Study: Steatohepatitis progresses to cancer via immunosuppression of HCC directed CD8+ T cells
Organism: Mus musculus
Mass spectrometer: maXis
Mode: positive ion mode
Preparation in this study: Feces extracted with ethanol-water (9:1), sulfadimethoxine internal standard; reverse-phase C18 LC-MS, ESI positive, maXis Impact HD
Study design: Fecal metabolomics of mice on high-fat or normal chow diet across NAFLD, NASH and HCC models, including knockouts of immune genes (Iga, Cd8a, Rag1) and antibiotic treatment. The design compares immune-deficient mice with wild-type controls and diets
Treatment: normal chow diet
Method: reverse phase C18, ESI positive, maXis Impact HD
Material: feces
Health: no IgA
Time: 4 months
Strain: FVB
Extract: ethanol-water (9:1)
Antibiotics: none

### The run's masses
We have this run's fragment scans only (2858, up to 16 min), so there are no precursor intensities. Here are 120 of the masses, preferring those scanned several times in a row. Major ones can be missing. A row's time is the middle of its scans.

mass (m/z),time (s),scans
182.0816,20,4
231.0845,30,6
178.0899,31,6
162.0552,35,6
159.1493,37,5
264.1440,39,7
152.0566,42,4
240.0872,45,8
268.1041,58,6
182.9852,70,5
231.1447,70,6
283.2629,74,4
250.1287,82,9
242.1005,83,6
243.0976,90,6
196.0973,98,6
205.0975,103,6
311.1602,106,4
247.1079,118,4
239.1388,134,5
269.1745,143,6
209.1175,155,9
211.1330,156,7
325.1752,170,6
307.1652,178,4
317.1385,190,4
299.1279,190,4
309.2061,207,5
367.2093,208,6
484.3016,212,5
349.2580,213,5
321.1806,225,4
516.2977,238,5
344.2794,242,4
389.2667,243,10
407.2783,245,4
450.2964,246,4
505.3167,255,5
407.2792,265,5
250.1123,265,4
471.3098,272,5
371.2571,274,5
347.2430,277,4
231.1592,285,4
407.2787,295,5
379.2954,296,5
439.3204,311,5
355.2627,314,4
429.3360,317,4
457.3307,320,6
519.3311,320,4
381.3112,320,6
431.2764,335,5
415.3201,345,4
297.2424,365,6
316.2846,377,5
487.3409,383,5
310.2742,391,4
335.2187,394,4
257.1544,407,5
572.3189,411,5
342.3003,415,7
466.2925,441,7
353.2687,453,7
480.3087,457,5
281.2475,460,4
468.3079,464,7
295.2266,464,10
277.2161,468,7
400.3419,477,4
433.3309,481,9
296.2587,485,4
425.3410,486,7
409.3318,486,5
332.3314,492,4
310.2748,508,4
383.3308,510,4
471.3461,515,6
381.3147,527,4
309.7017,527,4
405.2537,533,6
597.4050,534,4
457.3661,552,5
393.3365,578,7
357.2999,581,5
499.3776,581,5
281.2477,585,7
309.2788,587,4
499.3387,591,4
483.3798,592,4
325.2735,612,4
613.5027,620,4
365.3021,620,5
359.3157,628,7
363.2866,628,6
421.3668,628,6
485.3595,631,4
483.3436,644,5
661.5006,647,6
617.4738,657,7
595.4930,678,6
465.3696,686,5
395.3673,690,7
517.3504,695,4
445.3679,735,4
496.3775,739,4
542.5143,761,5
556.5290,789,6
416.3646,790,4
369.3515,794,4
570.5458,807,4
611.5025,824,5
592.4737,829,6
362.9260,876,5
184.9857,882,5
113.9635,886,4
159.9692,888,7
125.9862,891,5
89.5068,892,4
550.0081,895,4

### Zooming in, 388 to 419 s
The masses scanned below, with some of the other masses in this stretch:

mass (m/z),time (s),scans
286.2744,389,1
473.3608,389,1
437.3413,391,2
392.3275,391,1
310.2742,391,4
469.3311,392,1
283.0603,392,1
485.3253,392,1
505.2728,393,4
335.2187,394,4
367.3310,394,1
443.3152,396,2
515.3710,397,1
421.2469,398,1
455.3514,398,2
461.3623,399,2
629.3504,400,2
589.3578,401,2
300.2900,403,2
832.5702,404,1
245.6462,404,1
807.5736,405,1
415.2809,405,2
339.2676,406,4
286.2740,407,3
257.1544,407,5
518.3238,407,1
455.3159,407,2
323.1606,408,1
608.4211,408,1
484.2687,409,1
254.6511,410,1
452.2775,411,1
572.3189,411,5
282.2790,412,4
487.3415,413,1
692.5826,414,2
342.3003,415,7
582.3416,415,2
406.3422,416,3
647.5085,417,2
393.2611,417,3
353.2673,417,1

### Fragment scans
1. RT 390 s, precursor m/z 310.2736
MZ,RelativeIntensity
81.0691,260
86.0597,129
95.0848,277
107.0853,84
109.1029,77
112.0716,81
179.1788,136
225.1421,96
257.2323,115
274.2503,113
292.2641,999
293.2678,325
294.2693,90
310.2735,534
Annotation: Ion formula C19H36NO2+; adduct and structure open. (p = 0.99).
Peak assignments:
  m/z 310.2735 C19H36NO2+ (precursor)
  m/z 292.2641 C19H34NO+
  m/z 179.1788 C13H23+
  m/z 107.0853 C8H11+
  m/z 95.0848 C7H11+
  m/z 86.0597 C4H8NO+
  m/z 81.0691 C6H9+

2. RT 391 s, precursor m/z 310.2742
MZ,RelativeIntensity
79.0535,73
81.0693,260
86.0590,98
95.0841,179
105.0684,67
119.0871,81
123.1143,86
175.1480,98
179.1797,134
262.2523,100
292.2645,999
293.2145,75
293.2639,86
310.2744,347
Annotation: Ion formula C19H36NO2+; adduct and structure open. (p = 0.99).
Peak assignments:
  m/z 310.2744 C19H36NO2+ (precursor)
  m/z 292.2645 C19H34NO+
  m/z 262.2523 C18H32N+
  m/z 179.1797 C13H23+
  m/z 81.0693 C6H9+
  m/z 79.0535 C6H7+

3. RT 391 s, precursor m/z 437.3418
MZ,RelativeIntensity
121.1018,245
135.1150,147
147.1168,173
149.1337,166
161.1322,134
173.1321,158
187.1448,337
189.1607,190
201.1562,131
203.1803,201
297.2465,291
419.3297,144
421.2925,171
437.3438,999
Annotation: Ion formula probably C30H45O2+.

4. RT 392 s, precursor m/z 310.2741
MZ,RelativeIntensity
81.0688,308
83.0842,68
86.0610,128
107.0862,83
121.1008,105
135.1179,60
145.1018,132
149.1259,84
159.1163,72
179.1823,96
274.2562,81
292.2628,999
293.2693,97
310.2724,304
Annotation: Ion formula C19H36NO2+; adduct and structure open. A better scan would help confirm this. (p = 0.97).
Peak assignments:
  m/z 310.2724 C19H36NO2+ (precursor)
  m/z 292.2628 C19H34NO+
  m/z 159.1163 C12H15+
  m/z 145.1018 C11H13+
  m/z 121.1008 C9H13+
  m/z 107.0862 C8H11+
  m/z 86.0610 C4H8NO+

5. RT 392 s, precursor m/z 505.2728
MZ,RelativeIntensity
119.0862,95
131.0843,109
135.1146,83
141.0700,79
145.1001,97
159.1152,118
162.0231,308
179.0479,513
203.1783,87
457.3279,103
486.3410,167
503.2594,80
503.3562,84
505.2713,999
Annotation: Small ions: 141.0700 C11H9+, 119.0862 C9H11+.

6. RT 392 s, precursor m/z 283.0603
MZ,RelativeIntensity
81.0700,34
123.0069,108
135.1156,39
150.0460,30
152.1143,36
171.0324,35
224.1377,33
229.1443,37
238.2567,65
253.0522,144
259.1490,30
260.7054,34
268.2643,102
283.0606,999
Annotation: Ion formula probably C16H11O5+. A better scan would help confirm this.

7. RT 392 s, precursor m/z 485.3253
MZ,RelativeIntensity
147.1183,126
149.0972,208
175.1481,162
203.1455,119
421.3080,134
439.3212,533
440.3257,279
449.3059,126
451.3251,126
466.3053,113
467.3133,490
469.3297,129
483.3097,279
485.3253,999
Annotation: Ion formula C30H45O5+; adduct and structure open.

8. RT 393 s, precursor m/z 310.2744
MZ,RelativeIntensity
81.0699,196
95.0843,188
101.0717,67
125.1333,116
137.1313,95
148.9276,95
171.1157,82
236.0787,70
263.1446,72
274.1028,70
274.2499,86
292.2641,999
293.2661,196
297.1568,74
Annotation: Ion formula C19H36NO2+; adduct and structure open. (p = 0.99).
Peak assignments:
  m/z 292.2641 C19H34NO+
  m/z 125.1333 C9H17+
  m/z 81.0699 C6H9+

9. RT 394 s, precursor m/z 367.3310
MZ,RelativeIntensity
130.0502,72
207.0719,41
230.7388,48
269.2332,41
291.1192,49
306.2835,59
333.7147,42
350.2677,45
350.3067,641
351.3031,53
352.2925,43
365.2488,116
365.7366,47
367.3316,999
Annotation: Ion formula probably C22H43N2O2+. (p = 0.61).
Peak assignments:
  m/z 367.3316 C22H43N2O2+ (precursor)
  m/z 350.3067 C22H40NO2+

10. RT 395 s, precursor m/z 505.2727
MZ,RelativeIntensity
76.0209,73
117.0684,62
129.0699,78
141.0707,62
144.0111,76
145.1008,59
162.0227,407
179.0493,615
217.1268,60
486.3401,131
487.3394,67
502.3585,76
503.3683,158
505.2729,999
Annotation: Small ions: 145.1008 C11H13+, 129.0699 C10H9+.

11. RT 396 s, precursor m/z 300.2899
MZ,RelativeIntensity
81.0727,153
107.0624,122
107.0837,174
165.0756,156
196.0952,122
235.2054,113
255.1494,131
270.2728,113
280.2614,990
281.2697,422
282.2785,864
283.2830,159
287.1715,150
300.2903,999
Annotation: Ion formula C18H38NO2+; adduct and structure open.

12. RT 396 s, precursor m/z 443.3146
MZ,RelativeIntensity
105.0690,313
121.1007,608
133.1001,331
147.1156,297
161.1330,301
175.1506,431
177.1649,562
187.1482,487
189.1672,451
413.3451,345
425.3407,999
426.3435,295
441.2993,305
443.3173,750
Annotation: Ion formula probably C28H43O4+.

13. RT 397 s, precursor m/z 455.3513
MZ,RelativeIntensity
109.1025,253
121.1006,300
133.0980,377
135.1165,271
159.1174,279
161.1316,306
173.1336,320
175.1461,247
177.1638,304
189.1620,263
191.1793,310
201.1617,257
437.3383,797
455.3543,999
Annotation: Ion formula C30H47O3+; adduct and structure open.

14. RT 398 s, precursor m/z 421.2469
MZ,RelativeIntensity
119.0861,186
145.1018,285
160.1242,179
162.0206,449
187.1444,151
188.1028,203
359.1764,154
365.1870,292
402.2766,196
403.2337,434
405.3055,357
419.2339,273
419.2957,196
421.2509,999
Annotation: Small ions: 145.1018 C11H13+, 119.0861 C9H11+.

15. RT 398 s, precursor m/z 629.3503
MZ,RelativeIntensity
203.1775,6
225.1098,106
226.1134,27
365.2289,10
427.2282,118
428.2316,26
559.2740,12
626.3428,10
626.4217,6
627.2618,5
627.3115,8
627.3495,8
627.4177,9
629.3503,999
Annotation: Ion formula probably C30H54NaO12+.

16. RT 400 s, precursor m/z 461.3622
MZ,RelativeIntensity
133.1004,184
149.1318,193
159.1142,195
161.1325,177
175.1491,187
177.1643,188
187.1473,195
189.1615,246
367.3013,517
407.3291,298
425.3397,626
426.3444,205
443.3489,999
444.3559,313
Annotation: Ion formula C29H49O4+; adduct and structure open. A better scan would help confirm this.

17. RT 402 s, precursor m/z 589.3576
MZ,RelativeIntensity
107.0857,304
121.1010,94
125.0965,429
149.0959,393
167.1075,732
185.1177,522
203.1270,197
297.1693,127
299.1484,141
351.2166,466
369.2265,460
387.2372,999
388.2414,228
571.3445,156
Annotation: Small ions: 149.0959 C10H13O+, 125.0965 C8H13O+, 121.1010 C9H13+, 107.0857 C8H11+.

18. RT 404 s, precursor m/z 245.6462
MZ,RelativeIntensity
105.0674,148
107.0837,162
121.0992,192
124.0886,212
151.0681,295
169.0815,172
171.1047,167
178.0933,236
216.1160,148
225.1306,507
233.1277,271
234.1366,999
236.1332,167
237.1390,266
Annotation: No confident match or formula.

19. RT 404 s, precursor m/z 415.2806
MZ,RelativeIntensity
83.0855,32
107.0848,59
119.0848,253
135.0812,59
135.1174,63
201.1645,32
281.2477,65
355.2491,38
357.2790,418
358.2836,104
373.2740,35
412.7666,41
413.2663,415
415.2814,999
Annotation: Ion formula C24H40NaO4+; adduct and structure open. Possibly formed in the source. (p = 1.00).
Peak assignments:
  m/z 415.2814 C24H40NaO4+ (precursor)
  m/z 373.2740 C24H37O3+
  m/z 357.2790 C24H37O2+
  m/z 281.2477 C18H33O2+
  m/z 201.1645 C15H21+
  m/z 135.1174 C10H15+
  m/z 135.0812 C9H11O+
  m/z 119.0848 C9H11+
  m/z 107.0848 C8H11+
  m/z 83.0855 C6H11+

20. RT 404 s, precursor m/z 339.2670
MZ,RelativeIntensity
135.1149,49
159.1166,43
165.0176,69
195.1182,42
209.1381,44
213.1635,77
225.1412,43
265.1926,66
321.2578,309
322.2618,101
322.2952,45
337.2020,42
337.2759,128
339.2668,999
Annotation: Ion formula probably C24H35O+. A better scan would help confirm this.

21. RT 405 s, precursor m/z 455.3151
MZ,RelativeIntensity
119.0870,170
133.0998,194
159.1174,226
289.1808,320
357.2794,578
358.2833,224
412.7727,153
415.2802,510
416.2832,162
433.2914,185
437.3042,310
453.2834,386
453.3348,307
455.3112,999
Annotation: Precursor loses H2O to 437.3042. Small ions: 159.1174 C12H15+.

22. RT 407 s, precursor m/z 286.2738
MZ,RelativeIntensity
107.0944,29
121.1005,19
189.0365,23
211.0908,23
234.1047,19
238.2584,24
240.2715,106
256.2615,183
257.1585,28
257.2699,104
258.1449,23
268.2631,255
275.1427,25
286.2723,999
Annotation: Precursor loses H2O to 268.2631.

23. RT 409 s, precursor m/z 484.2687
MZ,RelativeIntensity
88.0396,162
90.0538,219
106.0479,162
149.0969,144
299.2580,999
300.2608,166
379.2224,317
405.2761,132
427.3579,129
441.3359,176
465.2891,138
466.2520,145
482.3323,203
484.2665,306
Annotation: Ion formula C21H43NO9P+; adduct and structure open. A better scan would help confirm this.

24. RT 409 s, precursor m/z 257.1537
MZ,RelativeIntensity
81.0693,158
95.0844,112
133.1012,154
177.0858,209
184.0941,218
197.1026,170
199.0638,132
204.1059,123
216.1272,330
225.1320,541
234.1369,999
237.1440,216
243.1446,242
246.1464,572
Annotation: Small ions: 133.1012 C10H13+, 81.0693 C6H9+.

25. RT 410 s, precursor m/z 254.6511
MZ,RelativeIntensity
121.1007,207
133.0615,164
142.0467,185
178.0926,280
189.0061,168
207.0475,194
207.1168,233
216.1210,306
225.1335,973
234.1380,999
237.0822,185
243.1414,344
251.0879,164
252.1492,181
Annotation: No confident match or formula.

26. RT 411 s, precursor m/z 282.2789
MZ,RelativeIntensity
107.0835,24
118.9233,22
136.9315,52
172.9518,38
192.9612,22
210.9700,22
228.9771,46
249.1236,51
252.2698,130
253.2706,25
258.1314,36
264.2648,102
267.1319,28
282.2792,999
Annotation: Ion formula C18H36NO+; adduct and structure open.

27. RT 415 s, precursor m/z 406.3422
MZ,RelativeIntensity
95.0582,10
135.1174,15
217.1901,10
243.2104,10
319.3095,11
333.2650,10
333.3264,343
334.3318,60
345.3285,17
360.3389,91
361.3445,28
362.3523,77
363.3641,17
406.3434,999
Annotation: C24H44N3O2+; most likely C24H43N3O2 as [M+H]+. No structure assigned. (p = 0.95). Likely class: Carboxylic acids and derivatives.
Peak assignments:
  m/z 406.3434 C24H44N3O2+ (precursor)
  m/z 362.3523 C23H44N3+
  m/z 360.3389 C23H42N3+
  m/z 333.3264 C22H41N2+
  m/z 135.1174 C10H15+

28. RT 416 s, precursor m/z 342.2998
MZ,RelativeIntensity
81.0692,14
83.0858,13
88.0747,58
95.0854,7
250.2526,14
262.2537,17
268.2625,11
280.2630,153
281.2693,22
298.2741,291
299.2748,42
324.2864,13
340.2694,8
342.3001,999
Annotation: C20H40NO3+; most likely C20H39NO3 as [M+H]+. No structure assigned. (p = 0.86).
Peak assignments:
  m/z 342.3001 C20H40NO3+ (precursor)
  m/z 298.2741 C18H36NO2+
  m/z 280.2630 C18H34NO+
  m/z 262.2537 C18H32N+
  m/z 250.2526 C17H32N+
  m/z 88.0747 C4H10NO+
  m/z 83.0858 C6H11+
  m/z 81.0692 C6H9+
Candidates for C20H39NO3 [M+H]+, with the chance of each:
  4-(2-aminoethyl)-2-(1-hydroxyethyl)hexadec-9-enoic acid, CCCCCCC=CCCCCC(CCN)CC(C(=O)O)C(C)O: 0.07
  CCCCCCC=CCCCC(CCC(C(=O)O)C(C)O)CNC: 0.05
  not listed: 0.88

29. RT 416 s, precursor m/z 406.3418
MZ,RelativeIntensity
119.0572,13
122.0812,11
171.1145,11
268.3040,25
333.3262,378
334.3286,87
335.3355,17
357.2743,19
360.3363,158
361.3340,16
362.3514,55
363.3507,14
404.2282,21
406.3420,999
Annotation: C24H44N3O2+; most likely C24H43N3O2 as [M+H]+. No structure assigned. (p = 0.96). Likely class: Carboxylic acids and derivatives.
Peak assignments:
  m/z 406.3420 C24H44N3O2+ (precursor)
  m/z 362.3514 C23H44N3+
  m/z 360.3363 C23H42N3+
  m/z 333.3262 C22H41N2+

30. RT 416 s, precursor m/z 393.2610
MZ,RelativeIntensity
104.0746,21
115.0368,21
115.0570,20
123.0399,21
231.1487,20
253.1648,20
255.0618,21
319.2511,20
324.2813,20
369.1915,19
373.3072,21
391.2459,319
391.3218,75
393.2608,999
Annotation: Ion formula probably C21H38NaO5+.

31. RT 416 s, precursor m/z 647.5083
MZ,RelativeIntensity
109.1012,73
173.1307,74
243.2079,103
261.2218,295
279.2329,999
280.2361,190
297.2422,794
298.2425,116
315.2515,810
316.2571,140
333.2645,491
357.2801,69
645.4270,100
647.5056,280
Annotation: Ion formula probably C36H71O9+. A better scan would help confirm this. (p = 0.86).
Peak assignments:
  m/z 647.5056 C36H71O9+ (precursor)
  m/z 333.2645 C18H37O5+
  m/z 297.2422 C18H33O3+
  m/z 279.2329 C18H31O2+
  m/z 261.2218 C18H29O+
  m/z 109.1012 C8H13+
Candidates for C36H70O9 [M+H]+, with the chance of each:
  O=C(O)CCCCCCCC(O)C(O)CCCCCCCCOC(=O)CCCCCCCC(O)C(O)CCCCCCCCO: 0.16
  not listed: 0.84

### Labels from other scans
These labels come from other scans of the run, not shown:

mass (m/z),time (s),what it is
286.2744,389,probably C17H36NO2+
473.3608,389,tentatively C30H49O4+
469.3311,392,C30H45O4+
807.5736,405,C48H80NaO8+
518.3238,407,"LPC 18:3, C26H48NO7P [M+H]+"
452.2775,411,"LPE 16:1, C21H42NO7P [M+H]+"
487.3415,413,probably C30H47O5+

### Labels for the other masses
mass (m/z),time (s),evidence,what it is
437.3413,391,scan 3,tentatively C30H45O2+
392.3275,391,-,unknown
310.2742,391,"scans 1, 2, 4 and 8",C19H36NO2+
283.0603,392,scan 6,tentatively C16H11O5+
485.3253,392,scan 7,probably C30H45O5+
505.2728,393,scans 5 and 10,unknown
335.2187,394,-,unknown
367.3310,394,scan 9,tentatively C22H43N2O2+
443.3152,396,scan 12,tentatively C28H43O4+
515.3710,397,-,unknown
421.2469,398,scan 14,unknown
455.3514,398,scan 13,probably C30H47O3+
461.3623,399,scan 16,probably C29H49O4+
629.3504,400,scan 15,tentatively C30H54NaO12+
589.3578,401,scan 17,unknown
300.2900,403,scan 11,probably C18H38NO2+
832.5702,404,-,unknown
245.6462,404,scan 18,unknown
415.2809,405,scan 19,C24H40NaO4+
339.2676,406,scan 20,tentatively C24H35O+
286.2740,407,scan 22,unknown
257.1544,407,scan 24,unknown
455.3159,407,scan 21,unknown
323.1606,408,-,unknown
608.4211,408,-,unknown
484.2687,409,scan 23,probably C21H43NO9P+
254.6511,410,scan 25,unknown
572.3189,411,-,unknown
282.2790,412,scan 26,probably C18H36NO+
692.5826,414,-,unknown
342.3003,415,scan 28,probably C20H39NO3 [M+H]+
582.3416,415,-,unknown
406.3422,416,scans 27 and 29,probably C24H43N3O2 [M+H]+
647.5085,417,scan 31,tentatively C36H71O9+
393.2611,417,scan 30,tentatively C21H38NaO5+
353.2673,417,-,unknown